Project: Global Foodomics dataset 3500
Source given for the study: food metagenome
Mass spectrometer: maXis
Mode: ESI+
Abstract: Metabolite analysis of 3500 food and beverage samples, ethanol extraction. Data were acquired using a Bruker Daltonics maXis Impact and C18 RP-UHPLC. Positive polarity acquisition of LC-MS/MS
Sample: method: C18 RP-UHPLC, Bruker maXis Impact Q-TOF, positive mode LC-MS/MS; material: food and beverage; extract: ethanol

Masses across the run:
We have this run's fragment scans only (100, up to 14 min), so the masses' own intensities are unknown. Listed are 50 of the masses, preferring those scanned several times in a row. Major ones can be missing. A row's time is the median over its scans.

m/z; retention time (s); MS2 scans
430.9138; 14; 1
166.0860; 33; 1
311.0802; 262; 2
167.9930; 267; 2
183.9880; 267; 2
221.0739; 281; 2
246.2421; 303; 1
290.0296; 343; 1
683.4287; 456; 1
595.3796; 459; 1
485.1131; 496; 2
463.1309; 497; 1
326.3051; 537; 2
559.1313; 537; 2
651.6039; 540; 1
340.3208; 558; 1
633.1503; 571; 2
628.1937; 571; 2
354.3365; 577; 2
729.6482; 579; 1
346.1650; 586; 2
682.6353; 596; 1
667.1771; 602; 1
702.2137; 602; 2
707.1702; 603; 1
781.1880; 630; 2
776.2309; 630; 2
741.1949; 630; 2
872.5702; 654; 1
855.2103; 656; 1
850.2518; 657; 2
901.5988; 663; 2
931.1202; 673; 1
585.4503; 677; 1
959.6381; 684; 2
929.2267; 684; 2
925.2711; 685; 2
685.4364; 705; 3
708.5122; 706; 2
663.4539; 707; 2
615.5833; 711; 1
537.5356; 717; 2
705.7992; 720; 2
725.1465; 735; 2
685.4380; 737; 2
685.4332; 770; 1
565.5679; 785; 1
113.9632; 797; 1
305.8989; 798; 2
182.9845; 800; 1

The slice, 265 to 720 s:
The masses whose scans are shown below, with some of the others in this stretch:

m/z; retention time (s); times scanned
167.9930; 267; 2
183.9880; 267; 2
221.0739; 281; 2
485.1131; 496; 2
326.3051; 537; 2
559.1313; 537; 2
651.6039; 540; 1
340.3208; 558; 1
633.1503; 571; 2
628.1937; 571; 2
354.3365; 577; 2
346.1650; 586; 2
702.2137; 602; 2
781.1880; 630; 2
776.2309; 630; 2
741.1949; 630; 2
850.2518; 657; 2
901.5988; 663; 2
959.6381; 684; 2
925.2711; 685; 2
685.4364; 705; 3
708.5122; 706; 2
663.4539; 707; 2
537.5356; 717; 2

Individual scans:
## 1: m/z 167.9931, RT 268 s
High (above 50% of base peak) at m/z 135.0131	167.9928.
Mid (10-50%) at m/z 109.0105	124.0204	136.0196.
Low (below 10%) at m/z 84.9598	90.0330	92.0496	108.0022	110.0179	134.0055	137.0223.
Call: [M+H]+, C7H5NS2, S=c1[nH]c2ccccc2s1, 2-Mercaptobenzothiazole [level 2]. (Benzothiazoles).
Fragment ions:
- 167.9928: precursor
- 135.0131: C7H5NS+•
- 109.0105: C6H5S+
- 92.0496: C6H6N+

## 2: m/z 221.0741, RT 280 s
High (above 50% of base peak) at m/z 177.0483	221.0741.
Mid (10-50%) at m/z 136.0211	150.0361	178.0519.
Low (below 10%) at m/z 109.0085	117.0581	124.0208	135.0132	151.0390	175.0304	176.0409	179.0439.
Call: C11H12N2OS, seen as [M+H]+. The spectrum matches 2-(4-Morpholinyl)benzothiazole, c1ccc2sc(N3CCOCC3)nc2c1 (MSI level 2). (Benzothiazoles).
Fragment ions:
- 221.0741: precursor
- 177.0483: C9H9N2S+
- 150.0361: C8H8NS+
- 136.0211: C7H6NS+ (*c1nc2ccccc2s1)
- 124.0208: C6H6NS+

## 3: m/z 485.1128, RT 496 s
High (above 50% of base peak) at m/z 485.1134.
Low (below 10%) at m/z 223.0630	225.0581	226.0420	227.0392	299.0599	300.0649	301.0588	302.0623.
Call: Ion formula C23H21F3N2NaO3S+; adduct and structure open. Another ion of the same compound would help confirm this.
Fragment ions:
- 485.1134: precursor
- 225.0581: C11H13O3S+

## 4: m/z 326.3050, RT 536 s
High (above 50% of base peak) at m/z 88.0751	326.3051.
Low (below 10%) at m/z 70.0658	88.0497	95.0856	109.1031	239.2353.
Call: Ion formula C20H40NO2+; adduct and structure open.
Possible structures for C20H39NO2 [M+H]+ (probability):
- 1-morpholin-4-ylhexadecan-1-one, CCCCCCCCCCCCCCCC(=O)N1CCOCC1 0.11
- other 0.89
Fragment ions:
- 326.3051: precursor
- 95.0856: C7H11+
- 88.0751: C4H10NO+

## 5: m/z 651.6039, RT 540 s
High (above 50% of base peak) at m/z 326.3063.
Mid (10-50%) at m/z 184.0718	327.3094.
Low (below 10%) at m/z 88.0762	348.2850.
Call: Ion formula C40H79N2O4+; adduct and structure open.
Fragment ions:
- 326.3063: C20H40NO2+
- 88.0762: C4H10NO+

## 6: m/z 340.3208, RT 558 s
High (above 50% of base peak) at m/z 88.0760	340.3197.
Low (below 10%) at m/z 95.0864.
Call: Ion formula C21H42NO2+; adduct and structure open.
Fragment ions:
- 340.3197: precursor
- 95.0864: C7H11+
- 88.0760: C4H10NO+

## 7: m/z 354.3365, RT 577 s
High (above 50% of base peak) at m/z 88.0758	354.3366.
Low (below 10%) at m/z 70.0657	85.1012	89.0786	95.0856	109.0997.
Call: Likely formula C22H43NO2 ([M+H]+, ion C22H44NO2+).
Possible structures for C22H43NO2 [M+H]+ (probability):
- 1-morpholin-4-yloctadecan-1-one, CCCCCCCCCCCCCCCCCC(=O)N1CCOCC1 0.27
- other 0.73
Fragment ions:
- 354.3366: precursor
- 95.0856: C7H11+
- 88.0758: C4H10NO+
- 85.1012: C6H13+

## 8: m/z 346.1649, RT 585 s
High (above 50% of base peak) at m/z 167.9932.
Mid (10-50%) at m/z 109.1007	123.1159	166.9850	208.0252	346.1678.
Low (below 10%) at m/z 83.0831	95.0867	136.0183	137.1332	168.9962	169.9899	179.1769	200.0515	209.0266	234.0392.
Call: Level 4: C19H24NO5+.
Fragment ions:
- 346.1678: precursor
- 234.0392: C11H8NO5+
- 208.0252: C9H6NO5+
- 137.1332: C10H17+
- 123.1159: C9H15+
- 109.1007: C8H13+

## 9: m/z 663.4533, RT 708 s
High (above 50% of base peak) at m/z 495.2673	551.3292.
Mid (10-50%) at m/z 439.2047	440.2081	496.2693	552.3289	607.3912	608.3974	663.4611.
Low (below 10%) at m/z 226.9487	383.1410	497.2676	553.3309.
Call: C42H63O4P, seen as [M+H]+. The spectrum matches Tris(2,4-di-tert-butylphenyl)phosphate, CC(C)(C)c1ccc(OP(=O)(Oc2ccc(C(C)(C)C)cc2C(C)(C)C)Oc2ccc(C(C)(C)C)cc2C(C)(C)C)c(C(C)(C)C)c1 (MSI level 2). Belongs to Organic acids and derivatives / Organic phosphoric acids and derivatives.
Fragment ions:
- 663.4611: precursor
- 608.3974: C38H57O4P+•
- 607.3912: C38H56O4P+
- 551.3292: C34H48O4P+
- 495.2673: C30H40O4P+
- 439.2047: C26H32O4P+
- 383.1410: C22H24O4P+

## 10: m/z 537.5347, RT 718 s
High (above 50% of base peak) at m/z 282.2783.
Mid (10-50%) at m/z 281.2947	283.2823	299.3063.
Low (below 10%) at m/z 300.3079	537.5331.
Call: Likely formula C34H68N2O2 ([M+H]+, ion C34H69N2O2+). Likely class: Fatty Acyls.
Possible structures for C34H68N2O2 [M+H]+ (probability):
- N-[2-(hexadecanoylamino)ethyl]hexadecanamide, CCCCCCCCCCCCCCCC(=O)NCCNC(=O)CCCCCCCCCCCCCCC 0.56
- other 0.44
Fragment ions:
- 537.5331: precursor
- 299.3063: C18H39N2O+
- 282.2783: C18H36NO+
- 281.2947: C18H37N2+

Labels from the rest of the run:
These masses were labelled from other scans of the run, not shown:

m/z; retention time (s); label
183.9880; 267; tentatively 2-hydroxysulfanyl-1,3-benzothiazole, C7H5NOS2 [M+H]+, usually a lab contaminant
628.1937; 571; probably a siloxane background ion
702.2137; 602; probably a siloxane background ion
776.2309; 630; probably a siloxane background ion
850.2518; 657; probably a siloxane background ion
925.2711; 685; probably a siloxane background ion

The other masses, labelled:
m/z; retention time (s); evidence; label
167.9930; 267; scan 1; putatively 2-Mercaptobenzothiazole, C7H5NS2 [M+H]+, usually a lab contaminant
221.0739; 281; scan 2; putatively 2-(4-Morpholinyl)benzothiazole, C11H12N2OS [M+H]+, usually a lab contaminant
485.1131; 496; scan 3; probably C23H21F3N2NaO3S+
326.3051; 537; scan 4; C20H40NO2+
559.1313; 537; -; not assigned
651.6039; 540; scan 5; C40H79N2O4+
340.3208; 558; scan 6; C21H42NO2+
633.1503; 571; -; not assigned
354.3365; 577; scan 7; probably C22H43NO2 [M+H]+
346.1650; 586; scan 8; C19H24NO5+
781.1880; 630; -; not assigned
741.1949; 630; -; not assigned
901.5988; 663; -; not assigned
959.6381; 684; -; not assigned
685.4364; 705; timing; probably [M+Na]+ of the molecule that gives 663.4539 (putatively Tris(2,4-di-tert-butylphenyl)phosphate), usually a lab contaminant
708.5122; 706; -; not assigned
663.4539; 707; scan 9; putatively Tris(2,4-di-tert-butylphenyl)phosphate, C42H63O4P [M+H]+, usually a lab contaminant
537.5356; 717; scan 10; probably C34H68N2O2 [M+H]+

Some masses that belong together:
- At 707 s, 2 masses probably come from one molecule, putatively Tris(2,4-di-tert-butylphenyl)phosphate (C42H63O4P), usually a lab contaminant: 663.4539 [M+H]+ and 685.4364 [M+Na]+.